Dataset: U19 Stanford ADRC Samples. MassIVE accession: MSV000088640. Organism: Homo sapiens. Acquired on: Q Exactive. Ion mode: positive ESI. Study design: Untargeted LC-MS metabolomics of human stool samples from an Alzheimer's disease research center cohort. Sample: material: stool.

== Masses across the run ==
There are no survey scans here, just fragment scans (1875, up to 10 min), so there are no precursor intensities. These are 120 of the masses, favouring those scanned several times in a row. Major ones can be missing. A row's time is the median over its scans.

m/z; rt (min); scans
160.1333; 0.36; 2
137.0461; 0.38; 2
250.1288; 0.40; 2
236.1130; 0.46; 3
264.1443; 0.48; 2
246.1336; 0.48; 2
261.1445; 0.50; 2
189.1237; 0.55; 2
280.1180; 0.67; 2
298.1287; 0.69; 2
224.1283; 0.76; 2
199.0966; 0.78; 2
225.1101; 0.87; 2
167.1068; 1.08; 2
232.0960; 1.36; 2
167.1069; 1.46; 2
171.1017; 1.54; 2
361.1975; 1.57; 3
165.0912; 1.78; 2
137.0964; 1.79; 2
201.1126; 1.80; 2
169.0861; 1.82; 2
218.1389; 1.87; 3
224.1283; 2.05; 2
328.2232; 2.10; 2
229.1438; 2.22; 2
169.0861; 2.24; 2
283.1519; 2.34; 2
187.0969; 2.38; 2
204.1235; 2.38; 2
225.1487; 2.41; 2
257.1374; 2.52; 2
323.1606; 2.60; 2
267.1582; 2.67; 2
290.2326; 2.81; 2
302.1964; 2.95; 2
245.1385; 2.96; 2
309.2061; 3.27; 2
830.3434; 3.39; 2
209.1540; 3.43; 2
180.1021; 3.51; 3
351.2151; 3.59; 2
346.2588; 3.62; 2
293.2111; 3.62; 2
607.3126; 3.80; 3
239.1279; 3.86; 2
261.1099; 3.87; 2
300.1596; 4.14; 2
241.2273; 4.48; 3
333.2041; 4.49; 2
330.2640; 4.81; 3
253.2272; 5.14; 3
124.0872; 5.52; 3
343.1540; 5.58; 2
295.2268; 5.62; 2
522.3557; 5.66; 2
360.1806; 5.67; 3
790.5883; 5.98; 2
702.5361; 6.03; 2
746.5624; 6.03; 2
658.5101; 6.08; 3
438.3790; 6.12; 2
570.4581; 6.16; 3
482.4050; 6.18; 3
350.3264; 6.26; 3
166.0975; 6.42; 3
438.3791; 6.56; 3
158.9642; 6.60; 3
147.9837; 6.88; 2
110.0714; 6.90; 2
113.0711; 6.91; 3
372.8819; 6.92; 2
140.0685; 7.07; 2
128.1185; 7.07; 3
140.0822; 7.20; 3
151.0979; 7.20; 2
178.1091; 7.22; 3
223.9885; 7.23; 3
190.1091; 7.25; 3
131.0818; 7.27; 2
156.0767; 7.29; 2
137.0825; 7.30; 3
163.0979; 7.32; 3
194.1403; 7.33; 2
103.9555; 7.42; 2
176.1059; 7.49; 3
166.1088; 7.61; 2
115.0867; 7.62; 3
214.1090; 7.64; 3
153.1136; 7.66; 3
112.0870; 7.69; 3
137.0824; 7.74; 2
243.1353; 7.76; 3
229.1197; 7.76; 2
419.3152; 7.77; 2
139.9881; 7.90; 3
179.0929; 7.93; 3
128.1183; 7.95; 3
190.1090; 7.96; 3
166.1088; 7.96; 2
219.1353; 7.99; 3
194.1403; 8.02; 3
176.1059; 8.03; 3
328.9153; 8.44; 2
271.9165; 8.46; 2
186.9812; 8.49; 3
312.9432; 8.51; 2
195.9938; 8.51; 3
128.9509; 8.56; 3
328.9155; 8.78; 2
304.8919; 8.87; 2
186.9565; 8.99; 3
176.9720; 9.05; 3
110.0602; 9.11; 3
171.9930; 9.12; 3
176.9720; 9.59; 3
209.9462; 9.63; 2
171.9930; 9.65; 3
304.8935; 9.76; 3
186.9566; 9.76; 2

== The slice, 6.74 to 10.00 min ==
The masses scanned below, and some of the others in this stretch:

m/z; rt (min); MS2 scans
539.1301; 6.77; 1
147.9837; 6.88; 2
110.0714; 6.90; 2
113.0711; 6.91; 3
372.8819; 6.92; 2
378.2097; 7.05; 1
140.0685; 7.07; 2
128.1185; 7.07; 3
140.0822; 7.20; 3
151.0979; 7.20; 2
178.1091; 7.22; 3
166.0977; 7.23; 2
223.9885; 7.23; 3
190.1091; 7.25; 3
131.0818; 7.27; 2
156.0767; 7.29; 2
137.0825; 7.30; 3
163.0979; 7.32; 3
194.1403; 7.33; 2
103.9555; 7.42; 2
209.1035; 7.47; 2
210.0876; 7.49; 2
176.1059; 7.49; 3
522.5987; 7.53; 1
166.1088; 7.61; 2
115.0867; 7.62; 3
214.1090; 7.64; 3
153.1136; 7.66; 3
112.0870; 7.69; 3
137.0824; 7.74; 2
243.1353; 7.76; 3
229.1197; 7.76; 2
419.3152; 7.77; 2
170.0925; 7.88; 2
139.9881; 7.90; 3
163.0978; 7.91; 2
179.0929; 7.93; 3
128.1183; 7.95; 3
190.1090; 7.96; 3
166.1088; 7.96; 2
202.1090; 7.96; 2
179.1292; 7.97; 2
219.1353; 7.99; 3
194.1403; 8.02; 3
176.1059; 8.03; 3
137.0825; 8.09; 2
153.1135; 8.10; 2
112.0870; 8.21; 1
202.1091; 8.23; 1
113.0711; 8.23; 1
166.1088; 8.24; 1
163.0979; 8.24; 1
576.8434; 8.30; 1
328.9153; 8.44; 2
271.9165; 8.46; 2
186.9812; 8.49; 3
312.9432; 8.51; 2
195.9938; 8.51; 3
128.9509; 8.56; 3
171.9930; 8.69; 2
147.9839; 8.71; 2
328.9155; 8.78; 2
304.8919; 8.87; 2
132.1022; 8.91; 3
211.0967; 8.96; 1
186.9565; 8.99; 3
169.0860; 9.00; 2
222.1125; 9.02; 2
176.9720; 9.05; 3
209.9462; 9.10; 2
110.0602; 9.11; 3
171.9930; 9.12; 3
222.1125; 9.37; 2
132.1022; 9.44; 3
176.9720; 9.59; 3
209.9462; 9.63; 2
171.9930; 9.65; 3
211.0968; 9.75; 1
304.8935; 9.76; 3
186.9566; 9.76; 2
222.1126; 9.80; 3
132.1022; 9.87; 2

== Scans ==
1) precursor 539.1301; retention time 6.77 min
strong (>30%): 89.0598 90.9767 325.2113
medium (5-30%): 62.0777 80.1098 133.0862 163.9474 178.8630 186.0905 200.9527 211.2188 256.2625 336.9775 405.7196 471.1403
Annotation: By mass alone: 133.0862 C6H13O3+, 89.0598 C4H9O2+. No confident formula. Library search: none.

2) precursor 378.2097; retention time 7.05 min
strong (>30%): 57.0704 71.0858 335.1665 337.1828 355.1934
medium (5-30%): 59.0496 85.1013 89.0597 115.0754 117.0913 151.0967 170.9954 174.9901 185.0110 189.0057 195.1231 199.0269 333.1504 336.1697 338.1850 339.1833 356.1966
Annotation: By mass alone: 117.0913 C6H13O2+, 89.0597 C4H9O2+, 85.1013 C6H13+, 71.0858 C5H11+, 59.0496 C3H7O+, 57.0704 C4H9+. No confident formula. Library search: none.

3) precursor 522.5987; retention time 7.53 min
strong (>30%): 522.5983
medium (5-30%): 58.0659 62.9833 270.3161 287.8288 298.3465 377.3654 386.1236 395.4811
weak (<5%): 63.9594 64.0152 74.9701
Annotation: The ion is C36H76N+.

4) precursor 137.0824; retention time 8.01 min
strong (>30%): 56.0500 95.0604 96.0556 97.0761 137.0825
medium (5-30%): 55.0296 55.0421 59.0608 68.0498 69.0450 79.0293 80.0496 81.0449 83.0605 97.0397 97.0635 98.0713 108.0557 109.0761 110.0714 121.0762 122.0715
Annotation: The ion is C6H9N4+.
Assigned peaks:
137.0825 precursor
110.0714 C5H8N3+ loss of HCN
108.0557 C5H6N3+ loss of CH3N
98.0713 C4H8N3+ loss of C2HN
97.0761 C5H9N2+ loss of CN2
96.0556 C4H6N3+ loss of C2H3N
95.0604 C5H7N2+ loss of CH2N2
83.0605 C4H7N2+ loss of C2H2N2
81.0449 C4H5N2+ loss of C2H4N2
80.0496 C5H6N+ loss of CH3N3
79.0293 C4H3N2+ loss of C2H6N2
69.0450 C3H5N2+ loss of C3H4N2
68.0498 C4H6N+ loss of C2H3N3
59.0608 C2H7N2+ loss of C4H2N2
56.0500 C3H6N+ loss of C3H3N3
55.0296 C2H3N2+ loss of C4H6N2

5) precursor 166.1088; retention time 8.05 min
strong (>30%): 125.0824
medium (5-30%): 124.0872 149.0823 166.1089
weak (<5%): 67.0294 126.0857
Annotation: The ion is C7H12N5+.
Assigned peaks:
166.1089 precursor
149.0823 C7H9N4+ loss of NH3
125.0824 C5H9N4+ loss of C2H3N
124.0872 C6H10N3+ loss of CH2N2
67.0294 C3H3N2+ loss of C4H9N3

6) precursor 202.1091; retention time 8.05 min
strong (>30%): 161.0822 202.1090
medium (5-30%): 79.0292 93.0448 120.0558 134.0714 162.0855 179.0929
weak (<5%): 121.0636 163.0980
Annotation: The ion is C10H12N5+.
Assigned peaks:
202.1090 precursor
163.0980 C8H11N4+ loss of C2HN
161.0822 C8H9N4+ loss of C2H3N
134.0714 C7H8N3+ loss of C3H4N2
120.0558 C6H6N3+ loss of C4H6N2
93.0448 C5H5N2+ loss of C5H7N3
79.0292 C4H3N2+ loss of C6H9N3

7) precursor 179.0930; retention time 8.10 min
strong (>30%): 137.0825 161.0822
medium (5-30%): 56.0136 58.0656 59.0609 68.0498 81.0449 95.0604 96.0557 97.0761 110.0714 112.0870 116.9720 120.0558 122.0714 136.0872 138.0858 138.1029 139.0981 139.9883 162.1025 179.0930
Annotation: The ion is C8H11N4O+.
Assigned peaks:
179.0930 precursor
161.0822 C8H9N4+ loss of H2O
137.0825 C6H9N4+ loss of C2H2O
136.0872 C7H10N3+ loss of HNCO
122.0714 C6H8N3+ loss of C2H3NO
120.0558 C6H6N3+ loss of C2H5NO
112.0870 C5H10N3+ loss of C3HNO
110.0714 C5H8N3+ loss of C3H3NO
97.0761 C5H9N2+ loss of C3H2N2O
96.0557 C4H6N3+ loss of C4H5NO
95.0604 C5H7N2+ loss of C3H4N2O
81.0449 C4H5N2+ loss of C4H6N2O
68.0498 C4H6N+ loss of C4H5N3O
59.0609 C2H7N2+ loss of C6H4N2O
58.0656 C3H8N+ loss of C5H3N3O
56.0136 C2H2NO+ loss of C6H9N3

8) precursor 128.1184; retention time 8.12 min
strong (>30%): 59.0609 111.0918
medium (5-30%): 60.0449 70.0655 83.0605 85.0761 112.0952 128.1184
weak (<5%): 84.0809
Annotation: The ion is C6H14N3+.
Chance of each structure for C6H13N3 [M+H]+:
2-(2-methyl-4,5-dihydroimidazol-1-yl)ethanamine, CC1=NCCN1CCN (0.10)
not listed (0.90)
Assigned peaks:
128.1184 precursor
111.0918 C6H11N2+ loss of NH3
85.0761 C4H9N2+ loss of C2H5N
84.0809 C5H10N+ loss of CH4N2
83.0605 C4H7N2+ loss of C2H7N
70.0655 C4H8N+ loss of C2H6N2
59.0609 C2H7N2+ loss of C4H7N

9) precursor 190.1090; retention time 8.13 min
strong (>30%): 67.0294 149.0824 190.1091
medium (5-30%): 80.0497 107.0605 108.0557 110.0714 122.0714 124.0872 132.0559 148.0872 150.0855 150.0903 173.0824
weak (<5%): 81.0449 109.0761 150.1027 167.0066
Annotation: The ion is C9H12N5+.
Assigned peaks:
190.1091 precursor
173.0824 C9H9N4+ loss of NH3
150.1027 C8H12N3+ loss of CN2
149.0824 C7H9N4+ loss of C2H3N
148.0872 C8H10N3+ loss of CH2N2
132.0559 C7H6N3+ loss of C2H6N2
124.0872 C6H10N3+ loss of C3H2N2
122.0714 C6H8N3+ loss of C3H4N2
110.0714 C5H8N3+ loss of C4H4N2
109.0761 C6H9N2+ loss of C3H3N3
108.0557 C5H6N3+ loss of C4H6N2
107.0605 C6H7N2+ loss of C3H5N3
81.0449 C4H5N2+ loss of C5H7N3
80.0497 C5H6N+ loss of C4H6N4
67.0294 C3H3N2+ loss of C6H9N3

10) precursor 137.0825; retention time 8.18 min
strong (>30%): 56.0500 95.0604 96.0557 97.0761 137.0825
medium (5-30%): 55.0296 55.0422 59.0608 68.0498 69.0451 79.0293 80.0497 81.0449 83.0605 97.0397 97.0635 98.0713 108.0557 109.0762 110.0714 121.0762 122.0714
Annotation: The ion is C6H9N4+.
Assigned peaks:
137.0825 precursor
110.0714 C5H8N3+ loss of HCN
108.0557 C5H6N3+ loss of CH3N
98.0713 C4H8N3+ loss of C2HN
97.0761 C5H9N2+ loss of CN2
96.0557 C4H6N3+ loss of C2H3N
95.0604 C5H7N2+ loss of CH2N2
83.0605 C4H7N2+ loss of C2H2N2
81.0449 C4H5N2+ loss of C2H4N2
80.0497 C5H6N+ loss of CH3N3
79.0293 C4H3N2+ loss of C2H6N2
69.0451 C3H5N2+ loss of C3H4N2
68.0498 C4H6N+ loss of C2H3N3
59.0608 C2H7N2+ loss of C4H2N2
56.0500 C3H6N+ loss of C3H3N3
55.0296 C2H3N2+ loss of C4H6N2

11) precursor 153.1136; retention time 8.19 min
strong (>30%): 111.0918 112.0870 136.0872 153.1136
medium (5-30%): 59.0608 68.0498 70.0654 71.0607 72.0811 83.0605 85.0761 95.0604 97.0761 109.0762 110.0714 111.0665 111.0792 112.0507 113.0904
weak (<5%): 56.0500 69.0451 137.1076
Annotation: The ion is C7H13N4+.
Assigned peaks:
153.1136 precursor
136.0872 C7H10N3+ loss of NH3
112.0870 C5H10N3+ loss of C2H3N
111.0918 C6H11N2+ loss of CH2N2
111.0665 C4H7N4+ loss of C3H6
110.0714 C5H8N3+ loss of C2H5N
109.0762 C6H9N2+ loss of CH4N2
97.0761 C5H9N2+ loss of C2H4N2
95.0604 C5H7N2+ loss of C2H6N2
85.0761 C4H9N2+ loss of C3H4N2
83.0605 C4H7N2+ loss of C3H6N2
72.0811 C4H10N+ loss of C3H3N3
71.0607 C3H7N2+ loss of C4H6N2
70.0654 C4H8N+ loss of C3H5N3
69.0451 C3H5N2+ loss of C4H8N2
68.0498 C4H6N+ loss of C3H7N3
59.0608 C2H7N2+ loss of C5H6N2
56.0500 C3H6N+ loss of C4H7N3

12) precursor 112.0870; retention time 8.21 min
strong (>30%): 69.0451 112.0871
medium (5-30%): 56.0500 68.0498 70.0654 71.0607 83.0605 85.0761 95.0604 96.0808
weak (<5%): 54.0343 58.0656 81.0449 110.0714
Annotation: The ion is C5H10N3+.
Assigned peaks:
112.0871 precursor
95.0604 C5H7N2+ loss of NH3
85.0761 C4H9N2+ loss of HCN
83.0605 C4H7N2+ loss of CH3N
81.0449 C4H5N2+ loss of CH5N
71.0607 C3H7N2+ loss of C2H3N
70.0654 C4H8N+ loss of CH2N2
69.0451 C3H5N2+ loss of C2H5N
68.0498 C4H6N+ loss of CH4N2
58.0656 C3H8N+ loss of C2H2N2
56.0500 C3H6N+ loss of C2H4N2
54.0343 C3H4N+ loss of C2H6N2

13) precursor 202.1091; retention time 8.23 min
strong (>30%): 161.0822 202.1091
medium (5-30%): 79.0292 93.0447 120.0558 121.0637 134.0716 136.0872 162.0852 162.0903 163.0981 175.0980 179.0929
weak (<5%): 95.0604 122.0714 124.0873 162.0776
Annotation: The ion is C10H12N5+.
Assigned peaks:
202.1091 precursor
175.0980 C9H11N4+ loss of HCN
163.0981 C8H11N4+ loss of C2HN
162.0776 C7H8N5+ loss of C3H4
161.0822 C8H9N4+ loss of C2H3N
136.0872 C7H10N3+ loss of C3H2N2
134.0716 C7H8N3+ loss of C3H4N2
124.0873 C6H10N3+ loss of C4H2N2
122.0714 C6H8N3+ loss of C4H4N2
120.0558 C6H6N3+ loss of C4H6N2
95.0604 C5H7N2+ loss of C5H5N3
93.0447 C5H5N2+ loss of C5H7N3
79.0292 C4H3N2+ loss of C6H9N3

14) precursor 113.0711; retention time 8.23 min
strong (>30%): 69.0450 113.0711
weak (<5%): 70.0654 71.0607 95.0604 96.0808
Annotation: Likely formula C5H8N2O ([M+H]+, ion C5H9N2O+).
Chance of each structure for C5H8N2O [M+H]+:
OCCn1ccnc1 (0.15)
not listed (0.85)
Assigned peaks:
113.0711 precursor
95.0604 C5H7N2+ loss of H2O
71.0607 C3H7N2+ loss of C2H2O
70.0654 C4H8N+ loss of HNCO
69.0450 C3H5N2+ loss of C2H4O

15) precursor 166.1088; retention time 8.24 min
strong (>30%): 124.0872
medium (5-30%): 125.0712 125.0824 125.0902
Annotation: Likely formula C7H11N5 ([M+H]+, ion C7H12N5+). Class: Diazines.
Chance of each structure for C7H11N5 [M+H]+:
2-(4,6-dimethylpyrimidin-2-yl)guanidine, Cc1cc(C)nc(N=C(N)N)n1 (0.21)
2-(2,6-dimethylpyrimidin-4-yl)guanidine, Cc1cc(N=C(N)N)nc(C)n1 (0.08)
not listed (0.71)
Assigned peaks:
125.0824 C5H9N4+ loss of C2H3N
124.0872 C6H10N3+ loss of CH2N2

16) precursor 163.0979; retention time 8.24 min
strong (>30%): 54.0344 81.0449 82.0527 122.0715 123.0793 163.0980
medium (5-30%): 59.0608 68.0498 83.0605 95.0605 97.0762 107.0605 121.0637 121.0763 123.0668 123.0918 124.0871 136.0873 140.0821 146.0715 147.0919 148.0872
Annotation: The ion is C8H11N4+.
Assigned peaks:
163.0980 precursor
146.0715 C8H8N3+ loss of NH3
136.0873 C7H10N3+ loss of HCN
124.0871 C6H10N3+ loss of C2HN
123.0918 C7H11N2+ loss of CN2
123.0793 C6H9N3+•
123.0668 C5H7N4+ loss of C3H4
122.0715 C6H8N3+ loss of C2H3N
121.0763 C7H9N2+ loss of CH2N2
107.0605 C6H7N2+ loss of C2H4N2
97.0762 C5H9N2+ loss of C3H2N2
95.0605 C5H7N2+ loss of C3H4N2
83.0605 C4H7N2+ loss of C4H4N2
81.0449 C4H5N2+ loss of C4H6N2
68.0498 C4H6N+ loss of C4H5N3
59.0608 C2H7N2+ loss of C6H4N2
54.0344 C3H4N+ loss of C5H7N3

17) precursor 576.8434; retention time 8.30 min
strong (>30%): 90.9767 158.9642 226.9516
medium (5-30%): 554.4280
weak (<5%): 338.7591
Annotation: Likely inorganic or metal-containing ion.

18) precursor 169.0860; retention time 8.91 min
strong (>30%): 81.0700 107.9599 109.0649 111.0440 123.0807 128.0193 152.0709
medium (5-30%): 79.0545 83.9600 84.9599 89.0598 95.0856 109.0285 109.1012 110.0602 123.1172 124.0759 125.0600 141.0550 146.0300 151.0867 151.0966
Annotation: The ion is C9H13O3+.
Assigned peaks:
141.0550 C7H9O3+ loss of C2H4
125.0600 C7H9O2+ loss of C2H4O
123.0807 C8H11O+ loss of CH2O2
111.0440 C6H7O2+ loss of C3H6O
109.0649 C7H9O+ loss of C2H4O2
109.0285 C6H5O2+ loss of C3H8O
95.0856 C7H11+ loss of C2H2O3
89.0598 C4H9O2+ loss of C5H4O
81.0700 C6H9+ loss of C3H4O3
79.0545 C6H7+ loss of C3H6O3

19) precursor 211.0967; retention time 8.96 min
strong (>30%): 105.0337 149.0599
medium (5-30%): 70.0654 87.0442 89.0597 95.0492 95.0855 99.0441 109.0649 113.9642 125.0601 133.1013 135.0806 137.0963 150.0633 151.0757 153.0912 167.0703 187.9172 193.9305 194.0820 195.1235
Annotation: [M+H]+ of C11H14O4; best candidate, uncertain: 2-(2-Hydroxyethoxy)ethyl benzoate, O=C(OCCOCCO)c1ccccc1.
Chance of each structure for C11H14O4 [M+H]+:
2-(2-Hydroxyethoxy)ethyl benzoate, O=C(OCCOCCO)c1ccccc1 (0.65)
not listed (0.35)
Assigned peaks:
167.0703 C9H11O3+ loss of C2H4O
153.0912 C9H13O2+ loss of C2H2O2
151.0757 C9H11O2+ loss of C2H4O2
149.0599 C9H9O2+ loss of C2H6O2
137.0963 C9H13O+ loss of C2H2O3
135.0806 C9H11O+ loss of C2H4O3
133.1013 C10H13+ loss of CH2O4
125.0601 C7H9O2+ loss of C4H6O2
109.0649 C7H9O+ loss of C4H6O3
105.0337 C7H5O+ loss of C4H10O3
99.0441 C5H7O2+ loss of C6H8O2
95.0855 C7H11+ loss of C4H4O4
95.0492 C6H7O+ loss of C5H8O3
89.0597 C4H9O2+ loss of C7H6O2
87.0442 C4H7O2+ loss of C7H8O2

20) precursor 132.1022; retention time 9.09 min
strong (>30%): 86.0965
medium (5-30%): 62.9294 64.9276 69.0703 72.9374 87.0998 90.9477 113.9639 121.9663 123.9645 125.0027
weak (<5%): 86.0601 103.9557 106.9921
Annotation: Likely formula C6H13NO2 ([M+H]+, ion C6H14NO2+). Class: Carboxylic acids and derivatives.
Chance of each structure for C6H13NO2 [M+H]+:
Leucine, CC(C)CC(N)C(=O)O (0.18)
Isoleucine, CCC(C)C(N)C(=O)O (0.18)
Norleucine, CCCCC(N)C(=O)O (0.03)
not listed (0.61)
Assigned peaks:
86.0965 C5H12N+ loss of CH2O2
86.0601 C4H8NO+ loss of C2H6O
69.0703 C5H9+ loss of CH5NO2

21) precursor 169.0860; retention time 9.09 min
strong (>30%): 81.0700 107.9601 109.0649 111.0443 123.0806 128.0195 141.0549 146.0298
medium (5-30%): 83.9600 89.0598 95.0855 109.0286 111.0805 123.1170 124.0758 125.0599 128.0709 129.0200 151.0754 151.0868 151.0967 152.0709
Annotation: The ion is C9H13O3+.
Assigned peaks:
151.0754 C9H11O2+ loss of H2O
141.0549 C7H9O3+ loss of C2H4
125.0599 C7H9O2+ loss of C2H4O
123.0806 C8H11O+ loss of CH2O2
111.0805 C7H11O+ loss of C2H2O2
111.0443 C6H7O2+ loss of C3H6O
109.0649 C7H9O+ loss of C2H4O2
109.0286 C6H5O2+ loss of C3H8O
95.0855 C7H11+ loss of C2H2O3
89.0598 C4H9O2+ loss of C5H4O
81.0700 C6H9+ loss of C3H4O3

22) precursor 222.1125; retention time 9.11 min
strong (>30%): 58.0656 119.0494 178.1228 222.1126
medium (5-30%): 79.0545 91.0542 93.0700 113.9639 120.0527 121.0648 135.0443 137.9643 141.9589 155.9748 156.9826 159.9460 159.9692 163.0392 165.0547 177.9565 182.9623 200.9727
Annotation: The ion is C12H16NO3+.
Assigned peaks:
222.1126 precursor
178.1228 C11H16NO+ loss of CO2
165.0547 C9H9O3+ loss of C3H7N
163.0392 C9H7O3+ loss of C3H9N
135.0443 C8H7O2+ loss of C4H9NO
121.0648 C8H9O+ loss of C4H7NO2
119.0494 C8H7O+ loss of C4H9NO2
93.0700 C7H9+ loss of C5H7NO3
91.0542 C7H7+ loss of C5H9NO3
79.0545 C6H7+ loss of C6H9NO3
58.0656 C3H8N+ loss of C9H8O3

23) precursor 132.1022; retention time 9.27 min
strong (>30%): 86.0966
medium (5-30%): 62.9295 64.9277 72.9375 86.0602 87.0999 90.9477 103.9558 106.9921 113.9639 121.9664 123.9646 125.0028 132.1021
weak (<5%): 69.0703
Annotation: Likely formula C6H13NO2 ([M+H]+, ion C6H14NO2+). Class: Carboxylic acids and derivatives.
Chance of each structure for C6H13NO2 [M+H]+:
Leucine, CC(C)CC(N)C(=O)O (0.18)
Isoleucine, CCC(C)C(N)C(=O)O (0.18)
Norleucine, CCCCC(N)C(=O)O (0.03)
not listed (0.61)
Assigned peaks:
132.1021 precursor
86.0966 C5H12N+ loss of CH2O2
86.0602 C4H8NO+ loss of C2H6O
69.0703 C5H9+ loss of CH5NO2

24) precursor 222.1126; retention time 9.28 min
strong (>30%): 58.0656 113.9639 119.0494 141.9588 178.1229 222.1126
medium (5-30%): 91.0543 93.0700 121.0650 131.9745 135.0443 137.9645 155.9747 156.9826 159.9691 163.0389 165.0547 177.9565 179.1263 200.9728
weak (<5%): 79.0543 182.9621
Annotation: The ion is C12H16NO3+.
Assigned peaks:
222.1126 precursor
178.1229 C11H16NO+ loss of CO2
165.0547 C9H9O3+ loss of C3H7N
163.0389 C9H7O3+ loss of C3H9N
135.0443 C8H7O2+ loss of C4H9NO
121.0650 C8H9O+ loss of C4H7NO2
119.0494 C8H7O+ loss of C4H9NO2
93.0700 C7H9+ loss of C5H7NO3
91.0543 C7H7+ loss of C5H9NO3
79.0543 C6H7+ loss of C6H9NO3
58.0656 C3H8N+ loss of C9H8O3

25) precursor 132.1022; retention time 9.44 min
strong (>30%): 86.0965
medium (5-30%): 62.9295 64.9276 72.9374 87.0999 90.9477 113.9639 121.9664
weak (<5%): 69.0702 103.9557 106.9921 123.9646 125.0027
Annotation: Likely formula C6H13NO2 ([M+H]+, ion C6H14NO2+). Class: Carboxylic acids and derivatives.
Chance of each structure for C6H13NO2 [M+H]+:
Leucine, CC(C)CC(N)C(=O)O (0.18)
Isoleucine, CCC(C)C(N)C(=O)O (0.18)
Norleucine, CCCCC(N)C(=O)O (0.03)
not listed (0.61)
Assigned peaks:
86.0965 C5H12N+ loss of CH2O2
69.0702 C5H9+ loss of CH5NO2

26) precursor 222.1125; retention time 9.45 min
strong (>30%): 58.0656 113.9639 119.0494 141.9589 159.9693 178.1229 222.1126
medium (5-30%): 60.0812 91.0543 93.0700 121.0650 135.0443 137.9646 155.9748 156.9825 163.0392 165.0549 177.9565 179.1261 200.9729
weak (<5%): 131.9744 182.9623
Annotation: The ion is C12H16NO3+.
Assigned peaks:
222.1126 precursor
178.1229 C11H16NO+ loss of CO2
165.0549 C9H9O3+ loss of C3H7N
163.0392 C9H7O3+ loss of C3H9N
135.0443 C8H7O2+ loss of C4H9NO
121.0650 C8H9O+ loss of C4H7NO2
119.0494 C8H7O+ loss of C4H9NO2
93.0700 C7H9+ loss of C5H7NO3
91.0543 C7H7+ loss of C5H9NO3
60.0812 C3H10N+ loss of C9H6O3
58.0656 C3H8N+ loss of C9H8O3

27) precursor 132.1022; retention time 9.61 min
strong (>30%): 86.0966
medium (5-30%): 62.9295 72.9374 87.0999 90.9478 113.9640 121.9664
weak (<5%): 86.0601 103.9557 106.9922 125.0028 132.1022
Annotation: Likely formula C6H13NO2 ([M+H]+, ion C6H14NO2+). Class: Carboxylic acids and derivatives.
Chance of each structure for C6H13NO2 [M+H]+:
Leucine, CC(C)CC(N)C(=O)O (0.18)
Isoleucine, CCC(C)C(N)C(=O)O (0.18)
Norleucine, CCCCC(N)C(=O)O (0.03)
not listed (0.61)
Assigned peaks:
132.1022 precursor
86.0966 C5H12N+ loss of CH2O2
86.0601 C4H8NO+ loss of C2H6O

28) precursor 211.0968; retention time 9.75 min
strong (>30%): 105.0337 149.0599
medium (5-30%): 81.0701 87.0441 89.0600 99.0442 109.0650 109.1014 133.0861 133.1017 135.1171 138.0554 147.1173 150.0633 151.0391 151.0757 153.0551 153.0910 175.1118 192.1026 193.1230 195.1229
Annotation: Likely formula C11H14O4 ([M+H]+, ion C11H15O4+).
Chance of each structure for C11H14O4 [M+H]+:
2-(2-Hydroxyethoxy)ethyl benzoate, O=C(OCCOCCO)c1ccccc1 (0.44)
1,3-dihydroxybutyl benzoate, CC(O)CC(O)OC(=O)c1ccccc1 (0.03)
not listed (0.53)
Assigned peaks:
153.0910 C9H13O2+ loss of C2H2O2
153.0551 C8H9O3+ loss of C3H6O
151.0757 C9H11O2+ loss of C2H4O2
151.0391 C8H7O3+ loss of C3H8O
149.0599 C9H9O2+ loss of C2H6O2
133.1017 C10H13+ loss of CH2O4
109.1014 C8H13+ loss of C3H2O4
109.0650 C7H9O+ loss of C4H6O3
105.0337 C7H5O+ loss of C4H10O3
99.0442 C5H7O2+ loss of C6H8O2
89.0600 C4H9O2+ loss of C7H6O2
87.0441 C4H7O2+ loss of C7H8O2
81.0701 C6H9+ loss of C5H6O4

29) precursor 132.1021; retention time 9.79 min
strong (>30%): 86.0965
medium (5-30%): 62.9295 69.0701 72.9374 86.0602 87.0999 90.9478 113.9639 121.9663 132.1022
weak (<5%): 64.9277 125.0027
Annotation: Likely formula C6H13NO2 ([M+H]+, ion C6H14NO2+). Class: Carboxylic acids and derivatives.
Chance of each structure for C6H13NO2 [M+H]+:
Leucine, CC(C)CC(N)C(=O)O (0.18)
Isoleucine, CCC(C)C(N)C(=O)O (0.18)
Norleucine, CCCCC(N)C(=O)O (0.03)
not listed (0.61)
Assigned peaks:
132.1022 precursor
86.0965 C5H12N+ loss of CH2O2
86.0602 C4H8NO+ loss of C2H6O
69.0701 C5H9+ loss of CH5NO2

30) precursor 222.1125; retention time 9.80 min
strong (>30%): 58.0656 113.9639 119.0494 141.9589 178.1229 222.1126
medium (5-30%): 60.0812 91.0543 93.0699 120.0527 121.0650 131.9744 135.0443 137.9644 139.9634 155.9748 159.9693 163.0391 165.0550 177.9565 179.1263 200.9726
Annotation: The ion is C12H16NO3+.
Assigned peaks:
222.1126 precursor
178.1229 C11H16NO+ loss of CO2
165.0550 C9H9O3+ loss of C3H7N
163.0391 C9H7O3+ loss of C3H9N
135.0443 C8H7O2+ loss of C4H9NO
121.0650 C8H9O+ loss of C4H7NO2
119.0494 C8H7O+ loss of C4H9NO2
93.0699 C7H9+ loss of C5H7NO3
91.0543 C7H7+ loss of C5H9NO3
60.0812 C3H10N+ loss of C9H6O3
58.0656 C3H8N+ loss of C9H8O3

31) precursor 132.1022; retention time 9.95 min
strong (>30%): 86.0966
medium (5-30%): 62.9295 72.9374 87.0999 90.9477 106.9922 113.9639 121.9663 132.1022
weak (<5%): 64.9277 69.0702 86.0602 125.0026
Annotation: Likely formula C6H13NO2 ([M+H]+, ion C6H14NO2+). Class: Carboxylic acids and derivatives.
Chance of each structure for C6H13NO2 [M+H]+:
Leucine, CC(C)CC(N)C(=O)O (0.18)
Isoleucine, CCC(C)C(N)C(=O)O (0.18)
Norleucine, CCCCC(N)C(=O)O (0.03)
not listed (0.61)
Assigned peaks:
132.1022 precursor
86.0966 C5H12N+ loss of CH2O2
86.0602 C4H8NO+ loss of C2H6O
69.0702 C5H9+ loss of CH5NO2

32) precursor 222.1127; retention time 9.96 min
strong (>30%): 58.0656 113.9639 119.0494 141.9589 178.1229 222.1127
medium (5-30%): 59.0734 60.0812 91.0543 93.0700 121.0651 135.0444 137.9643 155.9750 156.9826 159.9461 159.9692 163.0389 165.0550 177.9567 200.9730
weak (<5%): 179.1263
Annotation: The ion is C12H16NO3+.
Assigned peaks:
222.1127 precursor
178.1229 C11H16NO+ loss of CO2
165.0550 C9H9O3+ loss of C3H7N
163.0389 C9H7O3+ loss of C3H9N
135.0444 C8H7O2+ loss of C4H9NO
121.0651 C8H9O+ loss of C4H7NO2
119.0494 C8H7O+ loss of C4H9NO2
93.0700 C7H9+ loss of C5H7NO3
91.0543 C7H7+ loss of C5H9NO3
60.0812 C3H10N+ loss of C9H6O3
58.0656 C3H8N+ loss of C9H8O3

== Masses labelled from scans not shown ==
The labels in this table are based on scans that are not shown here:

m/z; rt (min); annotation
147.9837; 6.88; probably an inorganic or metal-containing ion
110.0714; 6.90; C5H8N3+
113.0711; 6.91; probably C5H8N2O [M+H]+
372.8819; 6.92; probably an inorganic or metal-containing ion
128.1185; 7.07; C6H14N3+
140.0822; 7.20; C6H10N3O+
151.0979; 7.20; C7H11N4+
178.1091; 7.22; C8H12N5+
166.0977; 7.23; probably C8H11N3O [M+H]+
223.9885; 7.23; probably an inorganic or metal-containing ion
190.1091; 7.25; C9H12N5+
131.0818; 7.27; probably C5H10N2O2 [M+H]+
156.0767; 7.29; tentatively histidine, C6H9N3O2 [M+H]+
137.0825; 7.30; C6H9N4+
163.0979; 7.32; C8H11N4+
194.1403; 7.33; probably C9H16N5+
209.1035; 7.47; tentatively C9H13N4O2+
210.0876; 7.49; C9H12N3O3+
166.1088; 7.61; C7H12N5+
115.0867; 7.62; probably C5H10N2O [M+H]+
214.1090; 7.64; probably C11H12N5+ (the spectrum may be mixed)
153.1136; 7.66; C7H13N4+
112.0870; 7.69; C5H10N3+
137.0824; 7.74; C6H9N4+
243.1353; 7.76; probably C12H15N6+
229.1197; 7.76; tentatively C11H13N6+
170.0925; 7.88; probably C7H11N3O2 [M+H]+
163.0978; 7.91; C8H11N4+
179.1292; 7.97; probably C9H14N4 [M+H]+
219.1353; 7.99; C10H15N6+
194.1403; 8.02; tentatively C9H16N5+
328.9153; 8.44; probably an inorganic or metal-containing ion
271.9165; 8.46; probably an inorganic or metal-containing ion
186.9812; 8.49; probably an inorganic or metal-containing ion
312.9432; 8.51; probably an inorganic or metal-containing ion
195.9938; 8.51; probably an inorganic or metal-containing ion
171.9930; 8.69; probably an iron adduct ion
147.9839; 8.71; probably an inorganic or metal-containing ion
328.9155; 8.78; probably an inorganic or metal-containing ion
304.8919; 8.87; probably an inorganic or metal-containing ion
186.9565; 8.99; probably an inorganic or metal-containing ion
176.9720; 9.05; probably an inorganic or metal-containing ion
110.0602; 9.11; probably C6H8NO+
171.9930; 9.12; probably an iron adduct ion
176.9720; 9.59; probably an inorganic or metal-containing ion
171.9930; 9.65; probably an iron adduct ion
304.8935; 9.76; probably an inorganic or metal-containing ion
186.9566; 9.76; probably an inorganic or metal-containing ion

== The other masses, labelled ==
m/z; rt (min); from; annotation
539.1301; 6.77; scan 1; unknown
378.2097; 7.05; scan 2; unknown
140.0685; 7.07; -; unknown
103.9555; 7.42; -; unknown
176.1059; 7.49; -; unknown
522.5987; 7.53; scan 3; probably C36H76N+
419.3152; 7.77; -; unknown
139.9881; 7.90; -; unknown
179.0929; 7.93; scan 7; C8H11N4O+
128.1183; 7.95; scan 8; C6H14N3+
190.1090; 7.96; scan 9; C9H12N5+
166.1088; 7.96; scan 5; C7H12N5+
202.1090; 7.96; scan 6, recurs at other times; C10H12N5+ (perhaps background, or a peak's tail)
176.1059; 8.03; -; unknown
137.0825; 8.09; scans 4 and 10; C6H9N4+
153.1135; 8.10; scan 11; C7H13N4+
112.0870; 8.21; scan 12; C5H10N3+
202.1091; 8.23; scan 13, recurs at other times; C10H12N5+ (perhaps background, or a peak's tail)
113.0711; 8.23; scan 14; probably C5H8N2O [M+H]+
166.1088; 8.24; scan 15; probably C7H11N5 [M+H]+
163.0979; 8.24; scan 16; C8H11N4+
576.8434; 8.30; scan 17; probably an inorganic or metal-containing ion
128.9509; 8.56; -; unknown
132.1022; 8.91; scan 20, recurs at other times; probably C6H13NO2 [M+H]+ (perhaps background, or a peak's tail)
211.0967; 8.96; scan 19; tentatively 2-(2-Hydroxyethoxy)ethyl benzoate, C11H14O4 [M+H]+, usually a lab contaminant
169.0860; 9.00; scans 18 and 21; C9H13O3+
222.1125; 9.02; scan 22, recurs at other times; C12H16NO3+ (perhaps background, or a peak's tail)
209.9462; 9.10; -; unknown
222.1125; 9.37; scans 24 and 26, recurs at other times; C12H16NO3+ (perhaps background, or a peak's tail)
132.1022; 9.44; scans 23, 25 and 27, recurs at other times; probably C6H13NO2 [M+H]+ (perhaps background, or a peak's tail)
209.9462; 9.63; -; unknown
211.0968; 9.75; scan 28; probably C11H14O4 [M+H]+
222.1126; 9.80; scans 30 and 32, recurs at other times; C12H16NO3+ (perhaps background, or a peak's tail)
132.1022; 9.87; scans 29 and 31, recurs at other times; probably C6H13NO2 [M+H]+ (perhaps background, or a peak's tail)